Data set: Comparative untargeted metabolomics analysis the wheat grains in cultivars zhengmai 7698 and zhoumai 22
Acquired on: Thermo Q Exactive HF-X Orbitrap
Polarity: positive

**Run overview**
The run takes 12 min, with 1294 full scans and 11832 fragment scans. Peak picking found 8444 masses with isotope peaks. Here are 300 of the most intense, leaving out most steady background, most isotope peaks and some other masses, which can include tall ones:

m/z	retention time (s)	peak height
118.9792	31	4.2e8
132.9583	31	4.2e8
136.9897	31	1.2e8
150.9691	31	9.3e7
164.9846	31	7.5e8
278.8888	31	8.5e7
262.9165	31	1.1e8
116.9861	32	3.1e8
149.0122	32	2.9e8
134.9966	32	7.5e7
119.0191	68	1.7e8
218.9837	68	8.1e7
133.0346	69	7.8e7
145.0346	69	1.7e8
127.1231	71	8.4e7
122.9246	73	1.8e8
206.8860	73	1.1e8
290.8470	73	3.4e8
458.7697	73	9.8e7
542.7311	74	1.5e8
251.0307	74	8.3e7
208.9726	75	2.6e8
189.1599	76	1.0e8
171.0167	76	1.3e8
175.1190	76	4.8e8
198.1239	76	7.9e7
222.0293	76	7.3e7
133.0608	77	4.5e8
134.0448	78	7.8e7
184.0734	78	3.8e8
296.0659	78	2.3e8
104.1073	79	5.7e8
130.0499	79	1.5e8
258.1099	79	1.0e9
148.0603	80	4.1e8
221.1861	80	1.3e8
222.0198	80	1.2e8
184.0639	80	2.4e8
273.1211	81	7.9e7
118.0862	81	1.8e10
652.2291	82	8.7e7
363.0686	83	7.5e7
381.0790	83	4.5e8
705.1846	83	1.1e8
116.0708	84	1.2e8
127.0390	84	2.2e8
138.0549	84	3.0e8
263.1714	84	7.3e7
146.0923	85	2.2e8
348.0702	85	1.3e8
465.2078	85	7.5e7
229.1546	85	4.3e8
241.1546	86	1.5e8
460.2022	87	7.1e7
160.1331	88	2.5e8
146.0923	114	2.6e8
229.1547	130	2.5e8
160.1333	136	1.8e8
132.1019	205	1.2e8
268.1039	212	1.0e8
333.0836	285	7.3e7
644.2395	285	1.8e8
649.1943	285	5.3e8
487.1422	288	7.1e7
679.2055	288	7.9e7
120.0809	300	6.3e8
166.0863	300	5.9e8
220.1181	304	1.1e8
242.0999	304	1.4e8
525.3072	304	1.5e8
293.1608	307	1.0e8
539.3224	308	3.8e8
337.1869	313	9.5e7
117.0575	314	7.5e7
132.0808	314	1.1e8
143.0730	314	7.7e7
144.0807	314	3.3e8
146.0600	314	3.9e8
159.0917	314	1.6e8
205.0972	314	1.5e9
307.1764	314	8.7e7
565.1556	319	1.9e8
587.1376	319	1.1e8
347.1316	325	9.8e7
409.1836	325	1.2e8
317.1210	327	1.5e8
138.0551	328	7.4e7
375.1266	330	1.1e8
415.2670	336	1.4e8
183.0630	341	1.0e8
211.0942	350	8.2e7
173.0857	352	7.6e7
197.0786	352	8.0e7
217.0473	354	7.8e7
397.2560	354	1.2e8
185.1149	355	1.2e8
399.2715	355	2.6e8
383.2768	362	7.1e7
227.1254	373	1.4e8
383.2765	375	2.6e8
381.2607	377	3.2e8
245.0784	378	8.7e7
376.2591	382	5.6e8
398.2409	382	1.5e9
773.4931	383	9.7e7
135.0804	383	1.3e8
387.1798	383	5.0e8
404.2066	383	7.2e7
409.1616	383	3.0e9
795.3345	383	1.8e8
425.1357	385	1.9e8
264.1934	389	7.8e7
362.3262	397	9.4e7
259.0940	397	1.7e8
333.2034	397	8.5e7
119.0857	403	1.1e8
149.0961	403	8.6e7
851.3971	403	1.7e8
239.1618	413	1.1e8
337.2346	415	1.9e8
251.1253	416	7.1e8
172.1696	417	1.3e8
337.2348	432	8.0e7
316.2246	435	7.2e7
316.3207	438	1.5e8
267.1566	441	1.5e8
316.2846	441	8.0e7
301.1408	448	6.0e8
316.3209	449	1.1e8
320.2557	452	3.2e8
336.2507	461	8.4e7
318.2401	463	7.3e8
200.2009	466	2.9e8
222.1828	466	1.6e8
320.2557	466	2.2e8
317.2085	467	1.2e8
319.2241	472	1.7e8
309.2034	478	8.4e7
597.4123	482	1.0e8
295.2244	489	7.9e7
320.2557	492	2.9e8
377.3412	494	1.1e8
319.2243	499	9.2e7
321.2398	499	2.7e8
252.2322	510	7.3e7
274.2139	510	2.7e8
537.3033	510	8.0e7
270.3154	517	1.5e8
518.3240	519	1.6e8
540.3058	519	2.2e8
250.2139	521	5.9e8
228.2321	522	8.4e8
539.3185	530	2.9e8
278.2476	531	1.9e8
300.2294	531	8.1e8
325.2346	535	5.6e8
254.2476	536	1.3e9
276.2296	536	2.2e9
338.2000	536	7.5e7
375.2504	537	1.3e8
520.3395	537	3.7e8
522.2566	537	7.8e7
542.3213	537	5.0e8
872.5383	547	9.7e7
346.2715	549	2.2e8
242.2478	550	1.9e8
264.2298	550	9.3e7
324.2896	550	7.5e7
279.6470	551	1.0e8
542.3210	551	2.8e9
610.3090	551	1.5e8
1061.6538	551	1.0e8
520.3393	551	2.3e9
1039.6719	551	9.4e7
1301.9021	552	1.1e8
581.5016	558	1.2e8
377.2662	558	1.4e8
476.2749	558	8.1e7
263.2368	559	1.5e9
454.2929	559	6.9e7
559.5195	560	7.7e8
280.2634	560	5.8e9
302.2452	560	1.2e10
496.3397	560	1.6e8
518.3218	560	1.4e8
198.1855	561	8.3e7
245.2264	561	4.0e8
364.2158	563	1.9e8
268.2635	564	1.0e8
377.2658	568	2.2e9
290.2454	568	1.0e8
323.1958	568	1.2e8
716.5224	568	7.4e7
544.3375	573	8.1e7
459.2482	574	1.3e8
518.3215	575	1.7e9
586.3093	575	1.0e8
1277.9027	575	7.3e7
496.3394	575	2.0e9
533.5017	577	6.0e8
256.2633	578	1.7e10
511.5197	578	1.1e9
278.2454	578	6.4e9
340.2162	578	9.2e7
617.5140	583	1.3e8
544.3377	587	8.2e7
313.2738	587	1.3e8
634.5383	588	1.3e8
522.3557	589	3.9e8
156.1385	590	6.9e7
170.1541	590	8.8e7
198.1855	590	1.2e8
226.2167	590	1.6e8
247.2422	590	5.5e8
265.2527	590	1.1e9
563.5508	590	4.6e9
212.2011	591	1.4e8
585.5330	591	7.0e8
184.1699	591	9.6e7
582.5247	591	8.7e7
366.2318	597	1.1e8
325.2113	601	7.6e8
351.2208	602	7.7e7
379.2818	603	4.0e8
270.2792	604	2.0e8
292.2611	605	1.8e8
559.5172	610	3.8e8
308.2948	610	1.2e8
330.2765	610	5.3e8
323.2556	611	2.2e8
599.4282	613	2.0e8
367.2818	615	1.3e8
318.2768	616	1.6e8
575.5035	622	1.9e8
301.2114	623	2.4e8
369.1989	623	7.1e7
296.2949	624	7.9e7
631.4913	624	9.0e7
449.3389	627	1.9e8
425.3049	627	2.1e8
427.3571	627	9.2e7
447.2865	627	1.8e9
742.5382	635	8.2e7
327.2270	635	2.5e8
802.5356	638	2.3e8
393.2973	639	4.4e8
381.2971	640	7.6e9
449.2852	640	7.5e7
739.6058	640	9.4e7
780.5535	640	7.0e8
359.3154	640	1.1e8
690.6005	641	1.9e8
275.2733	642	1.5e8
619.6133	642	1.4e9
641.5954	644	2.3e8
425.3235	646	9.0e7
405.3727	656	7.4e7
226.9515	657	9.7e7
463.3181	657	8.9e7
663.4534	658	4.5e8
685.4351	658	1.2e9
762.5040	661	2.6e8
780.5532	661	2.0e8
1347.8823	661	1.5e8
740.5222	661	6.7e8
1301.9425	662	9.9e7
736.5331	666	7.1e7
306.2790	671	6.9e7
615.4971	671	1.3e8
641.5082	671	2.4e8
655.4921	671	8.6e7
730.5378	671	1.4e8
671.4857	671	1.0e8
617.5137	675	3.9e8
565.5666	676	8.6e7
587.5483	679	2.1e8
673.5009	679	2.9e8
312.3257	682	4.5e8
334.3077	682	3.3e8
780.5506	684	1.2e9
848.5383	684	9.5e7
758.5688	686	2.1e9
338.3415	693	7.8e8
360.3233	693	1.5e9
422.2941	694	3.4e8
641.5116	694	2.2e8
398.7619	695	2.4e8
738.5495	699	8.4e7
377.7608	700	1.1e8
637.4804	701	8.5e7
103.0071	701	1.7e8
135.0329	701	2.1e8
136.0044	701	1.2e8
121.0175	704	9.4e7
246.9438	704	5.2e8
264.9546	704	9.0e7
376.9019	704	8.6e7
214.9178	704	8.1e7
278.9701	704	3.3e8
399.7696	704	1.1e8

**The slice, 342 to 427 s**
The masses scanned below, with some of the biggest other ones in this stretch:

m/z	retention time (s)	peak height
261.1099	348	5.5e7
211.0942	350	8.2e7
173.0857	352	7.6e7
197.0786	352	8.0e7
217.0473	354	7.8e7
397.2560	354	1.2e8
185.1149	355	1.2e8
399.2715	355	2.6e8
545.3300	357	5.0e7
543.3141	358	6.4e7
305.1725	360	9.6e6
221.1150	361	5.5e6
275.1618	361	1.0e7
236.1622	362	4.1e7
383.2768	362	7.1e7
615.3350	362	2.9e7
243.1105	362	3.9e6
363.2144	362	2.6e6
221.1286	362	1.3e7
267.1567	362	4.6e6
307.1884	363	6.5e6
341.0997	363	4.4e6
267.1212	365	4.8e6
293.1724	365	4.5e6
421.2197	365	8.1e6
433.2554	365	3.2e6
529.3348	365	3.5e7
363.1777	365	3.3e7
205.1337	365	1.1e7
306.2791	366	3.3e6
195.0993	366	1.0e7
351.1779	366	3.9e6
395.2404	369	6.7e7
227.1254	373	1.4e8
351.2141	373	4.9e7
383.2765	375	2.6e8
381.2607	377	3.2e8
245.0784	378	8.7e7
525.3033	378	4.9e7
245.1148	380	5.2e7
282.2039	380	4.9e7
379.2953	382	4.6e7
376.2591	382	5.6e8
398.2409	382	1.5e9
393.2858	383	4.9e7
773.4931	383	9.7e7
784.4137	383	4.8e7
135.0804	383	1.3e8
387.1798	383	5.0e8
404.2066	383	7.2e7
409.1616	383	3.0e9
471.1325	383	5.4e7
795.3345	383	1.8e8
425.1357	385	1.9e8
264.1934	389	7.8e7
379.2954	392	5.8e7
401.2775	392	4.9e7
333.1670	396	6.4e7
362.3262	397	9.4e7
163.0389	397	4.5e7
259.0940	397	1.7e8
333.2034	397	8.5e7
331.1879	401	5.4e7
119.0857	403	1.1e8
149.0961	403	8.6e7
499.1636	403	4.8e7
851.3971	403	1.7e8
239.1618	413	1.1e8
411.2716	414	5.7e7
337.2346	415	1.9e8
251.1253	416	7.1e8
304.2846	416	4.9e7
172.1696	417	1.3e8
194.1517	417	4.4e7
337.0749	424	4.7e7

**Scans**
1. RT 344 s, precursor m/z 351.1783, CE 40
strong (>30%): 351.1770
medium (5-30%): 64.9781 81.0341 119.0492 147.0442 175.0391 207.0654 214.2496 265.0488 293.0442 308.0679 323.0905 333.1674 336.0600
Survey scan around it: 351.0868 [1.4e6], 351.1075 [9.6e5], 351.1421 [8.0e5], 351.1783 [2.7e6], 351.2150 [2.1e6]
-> Tentative composition C17H28NaO6+. The call may need more than this one scan. The spectrum may be mixed.

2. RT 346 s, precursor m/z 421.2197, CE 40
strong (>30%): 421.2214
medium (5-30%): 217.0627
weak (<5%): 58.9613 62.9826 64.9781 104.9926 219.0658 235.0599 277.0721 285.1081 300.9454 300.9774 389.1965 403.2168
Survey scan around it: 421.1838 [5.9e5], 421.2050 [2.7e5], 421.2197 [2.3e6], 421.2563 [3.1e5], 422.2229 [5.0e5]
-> Formula: undetermined. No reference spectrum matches.

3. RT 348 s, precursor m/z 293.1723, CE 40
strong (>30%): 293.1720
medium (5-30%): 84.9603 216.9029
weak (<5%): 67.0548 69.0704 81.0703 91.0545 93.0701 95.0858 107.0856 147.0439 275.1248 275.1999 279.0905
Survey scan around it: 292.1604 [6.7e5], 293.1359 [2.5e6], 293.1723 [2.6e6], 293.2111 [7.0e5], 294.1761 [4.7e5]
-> Likely formula C15H26O4 ([M+Na]+, ion C15H26NaO4+). This scan alone may not settle the call. The spectrum may be mixed.
Peak assignments:
- 67.0548: C5H7+
- 69.0704: C5H9+
- 81.0703: C6H9+
- 91.0545: C7H7+
- 93.0701: C7H9+
- 95.0858: C7H11+
- 107.0856: C8H11+
- 293.1720: precursor

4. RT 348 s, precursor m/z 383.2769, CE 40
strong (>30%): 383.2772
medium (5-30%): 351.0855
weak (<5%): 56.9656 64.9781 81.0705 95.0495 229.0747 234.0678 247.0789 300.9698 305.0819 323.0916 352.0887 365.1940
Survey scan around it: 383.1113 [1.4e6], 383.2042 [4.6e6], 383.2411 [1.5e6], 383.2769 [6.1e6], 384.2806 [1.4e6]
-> Fragments with one fitting formula: 95.0495 C6H7O+, 81.0705 C6H9+. Formula: undetermined. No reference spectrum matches. The spectrum may be mixed.

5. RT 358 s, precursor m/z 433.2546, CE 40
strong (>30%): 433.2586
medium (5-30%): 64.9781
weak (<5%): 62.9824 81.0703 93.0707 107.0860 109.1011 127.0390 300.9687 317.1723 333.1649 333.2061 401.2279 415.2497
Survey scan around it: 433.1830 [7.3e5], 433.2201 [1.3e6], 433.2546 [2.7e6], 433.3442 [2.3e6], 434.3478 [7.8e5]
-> Fragments with one fitting formula: 109.1011 C8H13+, 107.0860 C8H11+, 93.0707 C7H9+, 81.0703 C6H9+. Formula: undetermined. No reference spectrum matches. The spectrum may be mixed.

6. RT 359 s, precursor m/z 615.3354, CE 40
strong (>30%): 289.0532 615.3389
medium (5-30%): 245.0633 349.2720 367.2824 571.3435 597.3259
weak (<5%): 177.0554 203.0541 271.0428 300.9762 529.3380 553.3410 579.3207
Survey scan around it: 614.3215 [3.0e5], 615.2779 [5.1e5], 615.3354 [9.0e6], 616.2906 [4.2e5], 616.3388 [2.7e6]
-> Likely formula C29H52O12 ([M+Na]+, ion C29H52NaO12+).
Peak assignments:
- 203.0541: C6H12NaO6+
- 245.0633: C8H14NaO7+
- 271.0428: C9H12NaO8+
- 289.0532: C9H14NaO9+
- 349.2720: C20H38NaO3+
- 367.2824: C20H40NaO4+
- 597.3259: C29H50NaO11+
- 615.3389: precursor

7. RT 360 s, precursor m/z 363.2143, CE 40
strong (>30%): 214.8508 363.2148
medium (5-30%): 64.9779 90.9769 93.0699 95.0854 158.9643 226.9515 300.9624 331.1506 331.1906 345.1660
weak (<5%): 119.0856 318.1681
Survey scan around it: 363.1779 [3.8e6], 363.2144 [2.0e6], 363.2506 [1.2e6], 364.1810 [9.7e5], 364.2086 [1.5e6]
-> Fragments with one fitting formula: 119.0856 C9H11+, 95.0854 C7H11+, 93.0699 C7H9+. Formula: undetermined. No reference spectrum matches. The spectrum may be mixed.

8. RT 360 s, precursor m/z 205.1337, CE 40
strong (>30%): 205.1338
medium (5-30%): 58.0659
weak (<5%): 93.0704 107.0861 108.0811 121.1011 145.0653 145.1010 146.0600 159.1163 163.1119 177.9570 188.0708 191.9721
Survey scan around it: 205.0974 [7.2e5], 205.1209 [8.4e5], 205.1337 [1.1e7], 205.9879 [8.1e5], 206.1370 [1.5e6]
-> Likely formula C12H16N2O ([M+H]+, ion C12H17N2O+).
Structure candidates for C12H16N2O [M+H]+, most likely first:
- N-Methylcytisine, CN1CC2CC(C1)c1cccc(=O)n1C2: 0.16
- none of these: 0.84
Peak assignments:
- 58.0659: C3H8N+
- 146.0600: C9H8NO+
- 163.1119: C11H15O+
- 205.1338: precursor

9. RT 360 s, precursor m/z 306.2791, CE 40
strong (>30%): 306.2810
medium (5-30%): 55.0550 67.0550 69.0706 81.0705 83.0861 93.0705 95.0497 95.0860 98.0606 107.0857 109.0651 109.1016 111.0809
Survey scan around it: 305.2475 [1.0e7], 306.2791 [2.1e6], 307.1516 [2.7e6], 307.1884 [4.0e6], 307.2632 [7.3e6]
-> Tentative composition C20H36NO+. The spectrum may be mixed.
Peak assignments:
- 55.0550: C4H7+
- 67.0550: C5H7+
- 69.0706: C5H9+
- 81.0705: C6H9+
- 83.0861: C6H11+
- 93.0705: C7H9+
- 95.0497: C6H7O+
- 95.0860: C7H11+
- 98.0606: C5H8NO+
- 107.0857: C8H11+
- 109.0651: C7H9O+
- 109.1016: C8H13+
- 111.0809: C7H11O+
- 306.2810: precursor

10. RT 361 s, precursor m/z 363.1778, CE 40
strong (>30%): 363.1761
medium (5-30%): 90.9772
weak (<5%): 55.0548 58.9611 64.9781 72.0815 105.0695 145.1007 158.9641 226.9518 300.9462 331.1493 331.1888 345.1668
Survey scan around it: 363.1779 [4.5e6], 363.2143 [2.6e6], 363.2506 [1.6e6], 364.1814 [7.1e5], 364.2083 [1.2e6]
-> Fragments with one fitting formula: 105.0695 C8H9+, 72.0815 C4H10N+, 55.0548 C4H7+. Formula: undetermined. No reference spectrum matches. The spectrum may be mixed.

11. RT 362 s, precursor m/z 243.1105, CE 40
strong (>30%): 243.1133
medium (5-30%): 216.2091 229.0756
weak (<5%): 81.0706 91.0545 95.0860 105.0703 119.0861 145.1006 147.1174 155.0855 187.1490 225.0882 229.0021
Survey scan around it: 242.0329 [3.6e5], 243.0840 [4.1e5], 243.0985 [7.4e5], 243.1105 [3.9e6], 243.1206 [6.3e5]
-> Fragments with one fitting formula: 147.1174 C11H15+, 119.0861 C9H11+, 105.0703 C8H9+, 95.0860 C7H11+, 91.0545 C7H7+, 81.0706 C6H9+. Often a marker: 91.0545 (benzyl or tropylium); isomers are possible. Formula: undetermined. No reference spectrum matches.

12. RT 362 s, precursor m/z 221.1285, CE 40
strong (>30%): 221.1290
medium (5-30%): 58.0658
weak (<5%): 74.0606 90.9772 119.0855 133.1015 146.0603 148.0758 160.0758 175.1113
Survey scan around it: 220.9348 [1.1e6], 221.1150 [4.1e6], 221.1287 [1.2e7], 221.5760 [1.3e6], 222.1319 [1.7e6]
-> Tentatively O=c1cccc2n1CC1CC2CN(CO)C1 (C12H16N2O2, [M+H]+).
Structure candidates for C12H16N2O2 [M+H]+, most likely first:
- O=c1cccc2n1CC1CC2CN(CO)C1: 0.52
- CN1CC2CC(C1)C(O)n1c2cccc1=O: 0.06
- none of these: 0.42
Peak assignments:
- 58.0658: C3H8N+
- 74.0606: C3H8NO+
- 148.0758: C9H10NO+
- 160.0758: C10H10NO+
- 221.1290: precursor

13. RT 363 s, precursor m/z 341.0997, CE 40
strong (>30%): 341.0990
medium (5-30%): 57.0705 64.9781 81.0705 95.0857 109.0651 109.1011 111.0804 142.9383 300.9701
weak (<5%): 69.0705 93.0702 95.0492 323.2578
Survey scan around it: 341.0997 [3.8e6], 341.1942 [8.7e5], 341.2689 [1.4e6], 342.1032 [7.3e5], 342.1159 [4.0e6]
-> Likely formula C17H18O6 ([M+Na]+, ion C17H18NaO6+). The spectrum may be mixed.
Peak assignments:
- 57.0705: C4H9+
- 69.0705: C5H9+
- 81.0705: C6H9+
- 93.0702: C7H9+
- 95.0492: C6H7O+
- 95.0857: C7H11+
- 109.0651: C7H9O+
- 109.1011: C8H13+
- 111.0804: C7H11O+
- 341.0990: precursor

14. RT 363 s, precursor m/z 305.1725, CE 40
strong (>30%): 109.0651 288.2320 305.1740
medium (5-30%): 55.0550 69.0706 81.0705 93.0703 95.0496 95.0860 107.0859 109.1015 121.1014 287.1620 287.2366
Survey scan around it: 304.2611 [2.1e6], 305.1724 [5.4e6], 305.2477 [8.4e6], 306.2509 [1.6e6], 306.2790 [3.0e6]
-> Likely formula C16H26O4 ([M+Na]+, ion C16H26NaO4+). The spectrum may be mixed.
Peak assignments:
- 55.0550: C4H7+
- 69.0706: C5H9+
- 81.0705: C6H9+
- 93.0703: C7H9+
- 95.0496: C6H7O+
- 95.0860: C7H11+
- 107.0859: C8H11+
- 109.0651: C7H9O+
- 109.1015: C8H13+
- 121.1014: C9H13+
- 287.1620: C16H24NaO3+
- 305.1740: precursor

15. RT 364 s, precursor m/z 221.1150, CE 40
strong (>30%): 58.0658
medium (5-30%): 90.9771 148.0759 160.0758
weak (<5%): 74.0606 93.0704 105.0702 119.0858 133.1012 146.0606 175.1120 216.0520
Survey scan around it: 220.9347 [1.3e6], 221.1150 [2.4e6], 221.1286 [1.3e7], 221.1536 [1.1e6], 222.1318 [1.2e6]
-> Tentative composition C11H18NaO3+. Another ion of the same compound would help confirm this. The spectrum may be mixed.

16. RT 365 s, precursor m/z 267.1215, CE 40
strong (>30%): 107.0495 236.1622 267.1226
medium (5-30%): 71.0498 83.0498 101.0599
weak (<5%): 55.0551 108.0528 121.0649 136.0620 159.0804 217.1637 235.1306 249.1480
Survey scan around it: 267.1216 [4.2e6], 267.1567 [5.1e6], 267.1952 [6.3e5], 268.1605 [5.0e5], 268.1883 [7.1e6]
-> Composition C14H19O5+; not identified further.
Peak assignments:
- 55.0551: C4H7+
- 71.0498: C4H7O+
- 83.0498: C5H7O+
- 101.0599: C5H9O2+
- 107.0495: C7H7O+
- 121.0649: C8H9O+
- 159.0804: C11H11O+
- 267.1226: precursor

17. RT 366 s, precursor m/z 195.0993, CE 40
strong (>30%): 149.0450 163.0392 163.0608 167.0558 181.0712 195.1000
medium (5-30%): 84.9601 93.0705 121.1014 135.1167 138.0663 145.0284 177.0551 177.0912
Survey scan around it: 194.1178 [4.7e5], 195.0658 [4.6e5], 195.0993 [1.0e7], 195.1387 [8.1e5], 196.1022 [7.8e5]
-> Tentative composition C9H16NaO3+. The call may need more than this one scan. Much of the strong signal is not assigned to this ion.

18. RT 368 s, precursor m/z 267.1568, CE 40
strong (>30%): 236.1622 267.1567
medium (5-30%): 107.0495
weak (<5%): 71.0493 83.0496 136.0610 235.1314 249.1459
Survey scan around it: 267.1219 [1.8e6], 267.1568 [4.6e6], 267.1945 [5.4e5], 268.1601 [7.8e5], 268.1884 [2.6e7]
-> Tentative composition C13H24NaO4+. Another ion of the same compound would help confirm this.

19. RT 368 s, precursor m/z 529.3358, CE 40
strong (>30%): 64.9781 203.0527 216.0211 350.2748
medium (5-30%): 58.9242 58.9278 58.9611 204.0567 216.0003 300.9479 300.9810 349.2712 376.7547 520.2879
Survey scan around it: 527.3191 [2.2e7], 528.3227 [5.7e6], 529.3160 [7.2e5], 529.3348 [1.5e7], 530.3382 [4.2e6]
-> Tentative composition C26H50NaO9+. This scan alone may not settle the call.

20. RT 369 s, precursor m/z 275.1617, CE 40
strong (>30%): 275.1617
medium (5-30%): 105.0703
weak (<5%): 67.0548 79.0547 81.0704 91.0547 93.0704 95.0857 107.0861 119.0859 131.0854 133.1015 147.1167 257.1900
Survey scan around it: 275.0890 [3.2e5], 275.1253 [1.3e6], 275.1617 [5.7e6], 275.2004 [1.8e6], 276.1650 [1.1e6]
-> Tentative composition C15H24NaO3+. Another ion of the same compound would help confirm this.
Peak assignments:
- 67.0548: C5H7+
- 79.0547: C6H7+
- 81.0704: C6H9+
- 91.0547: C7H7+
- 93.0704: C7H9+
- 95.0857: C7H11+
- 105.0703: C8H9+
- 107.0861: C8H11+
- 119.0859: C9H11+
- 131.0854: C10H11+
- 133.1015: C10H13+
- 147.1167: C11H15+
- 275.1617: precursor

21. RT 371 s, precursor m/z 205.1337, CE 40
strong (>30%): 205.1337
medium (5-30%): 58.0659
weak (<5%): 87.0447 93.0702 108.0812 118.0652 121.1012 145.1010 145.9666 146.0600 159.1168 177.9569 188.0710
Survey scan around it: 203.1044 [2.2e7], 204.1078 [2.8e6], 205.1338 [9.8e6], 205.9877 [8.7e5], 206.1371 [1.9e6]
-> Likely formula C12H16N2O ([M+H]+, ion C12H17N2O+).
Structure candidates for C12H16N2O [M+H]+, most likely first:
- N-Methylcytisine, CN1CC2CC(C1)c1cccc(=O)n1C2: 0.16
- none of these: 0.84
Peak assignments:
- 58.0659: C3H8N+
- 146.0600: C9H8NO+
- 205.1337: precursor

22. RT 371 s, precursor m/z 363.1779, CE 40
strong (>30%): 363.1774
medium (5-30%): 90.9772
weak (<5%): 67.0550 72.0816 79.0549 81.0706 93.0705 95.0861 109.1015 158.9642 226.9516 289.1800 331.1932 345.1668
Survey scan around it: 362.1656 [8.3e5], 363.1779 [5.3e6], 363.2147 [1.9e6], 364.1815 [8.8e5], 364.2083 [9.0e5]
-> Tentative composition C18H28NaO6+. This scan alone may not settle the call.

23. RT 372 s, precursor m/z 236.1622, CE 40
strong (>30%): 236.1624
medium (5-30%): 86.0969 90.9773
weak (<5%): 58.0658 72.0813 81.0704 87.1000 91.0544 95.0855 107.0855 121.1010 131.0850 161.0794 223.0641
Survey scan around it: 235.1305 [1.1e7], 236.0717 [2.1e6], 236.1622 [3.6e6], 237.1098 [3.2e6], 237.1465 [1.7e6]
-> Fragments with one fitting formula: 95.0855 C7H11+, 86.0969 C5H12N+, 81.0704 C6H9+, 72.0813 C4H10N+, 58.0658 C3H8N+. Often a marker: 86.0969 (leucine or isoleucine immonium); isomers are possible. Formula: undetermined. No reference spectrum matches. The spectrum may be mixed.

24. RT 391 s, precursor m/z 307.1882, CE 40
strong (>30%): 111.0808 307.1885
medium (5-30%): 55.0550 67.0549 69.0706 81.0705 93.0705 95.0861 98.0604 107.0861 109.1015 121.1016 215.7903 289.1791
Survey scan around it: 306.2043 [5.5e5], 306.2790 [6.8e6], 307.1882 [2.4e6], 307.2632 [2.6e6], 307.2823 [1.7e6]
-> Fragments with one fitting formula: 121.1016 C9H13+, 111.0808 C7H11O+, 109.1015 C8H13+, 107.0861 C8H11+, 98.0604 C5H8NO+, 95.0861 C7H11+, 93.0705 C7H9+, 81.0705 C6H9+, 69.0706 C5H9+, 67.0549 C5H7+, 55.0550 C4H7+. Formula: undetermined. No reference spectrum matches. The spectrum may be mixed.

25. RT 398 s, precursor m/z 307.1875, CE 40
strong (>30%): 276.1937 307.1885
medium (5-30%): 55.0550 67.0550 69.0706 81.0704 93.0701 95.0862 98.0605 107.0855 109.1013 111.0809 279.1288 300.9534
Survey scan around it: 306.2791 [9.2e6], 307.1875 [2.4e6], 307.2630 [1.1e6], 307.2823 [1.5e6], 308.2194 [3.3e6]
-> Fragments with one fitting formula: 111.0809 C7H11O+, 109.1013 C8H13+, 107.0855 C8H11+, 98.0605 C5H8NO+, 95.0862 C7H11+, 93.0701 C7H9+, 81.0704 C6H9+, 69.0706 C5H9+, 67.0550 C5H7+, 55.0550 C4H7+. Formula: undetermined. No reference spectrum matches. The spectrum may be mixed.

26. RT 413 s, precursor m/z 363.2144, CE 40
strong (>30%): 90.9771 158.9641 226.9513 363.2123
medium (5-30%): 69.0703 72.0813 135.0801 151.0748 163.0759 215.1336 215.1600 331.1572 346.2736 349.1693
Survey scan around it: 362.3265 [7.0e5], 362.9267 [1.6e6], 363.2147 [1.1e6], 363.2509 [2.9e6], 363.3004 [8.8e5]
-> Composition C19H32NaO5+; not identified further. Another ion of the same compound would help confirm this. The spectrum may be mixed.

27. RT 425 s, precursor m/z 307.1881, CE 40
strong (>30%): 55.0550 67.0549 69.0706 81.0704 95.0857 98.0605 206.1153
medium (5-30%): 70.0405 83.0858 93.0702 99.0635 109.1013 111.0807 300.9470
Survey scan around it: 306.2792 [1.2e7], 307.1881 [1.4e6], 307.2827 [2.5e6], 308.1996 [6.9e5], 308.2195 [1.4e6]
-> Tentative composition C16H28NaO4+. The spectrum may be mixed.
Peak assignments:
- 55.0550: C4H7+
- 67.0549: C5H7+
- 69.0706: C5H9+
- 81.0704: C6H9+
- 83.0858: C6H11+
- 93.0702: C7H9+
- 95.0857: C7H11+
- 109.1013: C8H13+
- 111.0807: C7H11O+

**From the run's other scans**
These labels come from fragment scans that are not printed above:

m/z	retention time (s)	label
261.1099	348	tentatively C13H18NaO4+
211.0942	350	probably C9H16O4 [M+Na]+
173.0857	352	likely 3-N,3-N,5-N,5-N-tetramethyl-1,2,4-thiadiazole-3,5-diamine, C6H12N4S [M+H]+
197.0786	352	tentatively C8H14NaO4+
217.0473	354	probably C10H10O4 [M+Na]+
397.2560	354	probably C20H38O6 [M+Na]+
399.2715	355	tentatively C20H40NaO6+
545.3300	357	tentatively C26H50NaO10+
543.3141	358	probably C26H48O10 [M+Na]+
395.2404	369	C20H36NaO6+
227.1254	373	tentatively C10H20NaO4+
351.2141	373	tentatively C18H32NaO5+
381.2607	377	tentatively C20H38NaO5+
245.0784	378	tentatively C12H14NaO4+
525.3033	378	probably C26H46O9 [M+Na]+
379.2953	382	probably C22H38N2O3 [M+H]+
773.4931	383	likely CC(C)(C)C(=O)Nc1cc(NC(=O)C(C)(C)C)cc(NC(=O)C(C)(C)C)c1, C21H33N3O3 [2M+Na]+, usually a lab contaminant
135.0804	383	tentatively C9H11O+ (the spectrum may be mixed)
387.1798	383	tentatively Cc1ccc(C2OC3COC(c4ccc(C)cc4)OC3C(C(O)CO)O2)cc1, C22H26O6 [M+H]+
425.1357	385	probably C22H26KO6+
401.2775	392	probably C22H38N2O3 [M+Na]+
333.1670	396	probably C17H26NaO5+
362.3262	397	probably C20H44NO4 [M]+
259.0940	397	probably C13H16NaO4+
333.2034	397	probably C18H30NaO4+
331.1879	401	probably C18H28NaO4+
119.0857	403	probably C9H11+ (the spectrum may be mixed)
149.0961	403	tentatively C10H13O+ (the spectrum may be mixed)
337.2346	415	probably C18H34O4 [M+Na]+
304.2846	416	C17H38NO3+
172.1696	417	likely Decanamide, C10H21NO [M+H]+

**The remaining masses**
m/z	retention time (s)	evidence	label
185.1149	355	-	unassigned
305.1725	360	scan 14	probably C16H26O4 [M+Na]+ (the spectrum may be mixed)
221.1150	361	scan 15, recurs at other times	tentatively C11H18NaO3+ (the spectrum may be mixed) (perhaps background, or a peak's tail)
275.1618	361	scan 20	tentatively C15H24NaO3+
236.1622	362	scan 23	unassigned
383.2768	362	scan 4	unassigned
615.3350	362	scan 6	probably C29H52O12 [M+Na]+
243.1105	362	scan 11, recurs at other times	unassigned (perhaps background, or a peak's tail)
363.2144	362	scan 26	probably C19H32NaO5+ (the spectrum may be mixed)
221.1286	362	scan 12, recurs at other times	tentatively O=c1cccc2n1CC1CC2CN(CO)C1, C12H16N2O2 [M+H]+ (perhaps background, or a peak's tail)
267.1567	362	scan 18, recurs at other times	tentatively C13H24NaO4+ (perhaps background, or a peak's tail)
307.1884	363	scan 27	tentatively C16H28NaO4+ (the spectrum may be mixed)
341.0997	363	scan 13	probably C17H18O6 [M+Na]+ (the spectrum may be mixed)
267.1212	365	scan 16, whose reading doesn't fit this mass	unassigned
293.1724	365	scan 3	probably C15H26O4 [M+Na]+ (the spectrum may be mixed)
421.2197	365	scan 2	unassigned
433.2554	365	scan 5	unassigned
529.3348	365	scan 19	tentatively C26H50NaO9+
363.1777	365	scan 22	tentatively C18H28NaO6+
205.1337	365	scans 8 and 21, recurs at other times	probably C12H16N2O [M+H]+ (perhaps background, or a peak's tail)
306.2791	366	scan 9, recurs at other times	tentatively C20H36NO+ (the spectrum may be mixed) (perhaps background, or a peak's tail)
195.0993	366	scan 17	tentatively C9H16NaO3+ (the spectrum may be mixed)
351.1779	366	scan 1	tentatively C17H28NaO6+ (the spectrum may be mixed)
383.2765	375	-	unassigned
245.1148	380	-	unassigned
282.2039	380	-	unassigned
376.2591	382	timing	probably [M+H]+ of the molecule that gives 773.4931 (C21H33N3O3), usually a lab contaminant
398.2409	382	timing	probably [M+Na]+ of the molecule that gives 773.4931 (C21H33N3O3), usually a lab contaminant
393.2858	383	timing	probably [M+NH4]+ of the molecule that gives 773.4931 (C21H33N3O3), usually a lab contaminant
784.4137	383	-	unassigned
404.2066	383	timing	probably [M+NH4]+ of the molecule that gives 387.1798 (C22H26O6)
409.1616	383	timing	probably [M+Na]+ of the molecule that gives 387.1798 (C22H26O6)
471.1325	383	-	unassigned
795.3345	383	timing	probably [2M+Na]+ of the molecule that gives 387.1798 (C22H26O6)
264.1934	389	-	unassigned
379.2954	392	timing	probably [M+H]+ of the molecule that gives 401.2775 (C22H38N2O3)
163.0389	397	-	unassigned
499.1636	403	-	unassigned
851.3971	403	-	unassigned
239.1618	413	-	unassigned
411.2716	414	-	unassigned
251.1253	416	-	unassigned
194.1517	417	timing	probably [M+Na]+ of the molecule that gives 172.1696 (likely Decanamide)
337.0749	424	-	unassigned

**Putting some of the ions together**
- At 383 s, 4 masses probably come from one molecule, likely CC(C)(C)C(=O)Nc1cc(NC(=O)C(C)(C)C)cc(NC(=O)C(C)(C)C)c1 (C21H33N3O3), usually a lab contaminant: 773.4931 [2M+Na]+, 376.2591 [M+H]+, 398.2409 [M+Na]+ and 393.2858 [M+NH4]+.
- At 383 s, 4 masses probably come from one molecule, tentatively Cc1ccc(C2OC3COC(c4ccc(C)cc4)OC3C(C(O)CO)O2)cc1 (C22H26O6): 387.1798 [M+H]+, 409.1616 [M+Na]+, 404.2066 [M+NH4]+ and 795.3345 [2M+Na]+.
- At 392 s, 2 masses probably come from one molecule, C22H38N2O3: 401.2775 [M+Na]+ and 379.2954 [M+H]+.
- At 417 s, 2 masses probably come from one molecule, likely Decanamide (C10H21NO): 172.1696 [M+H]+ and 194.1517 [M+Na]+.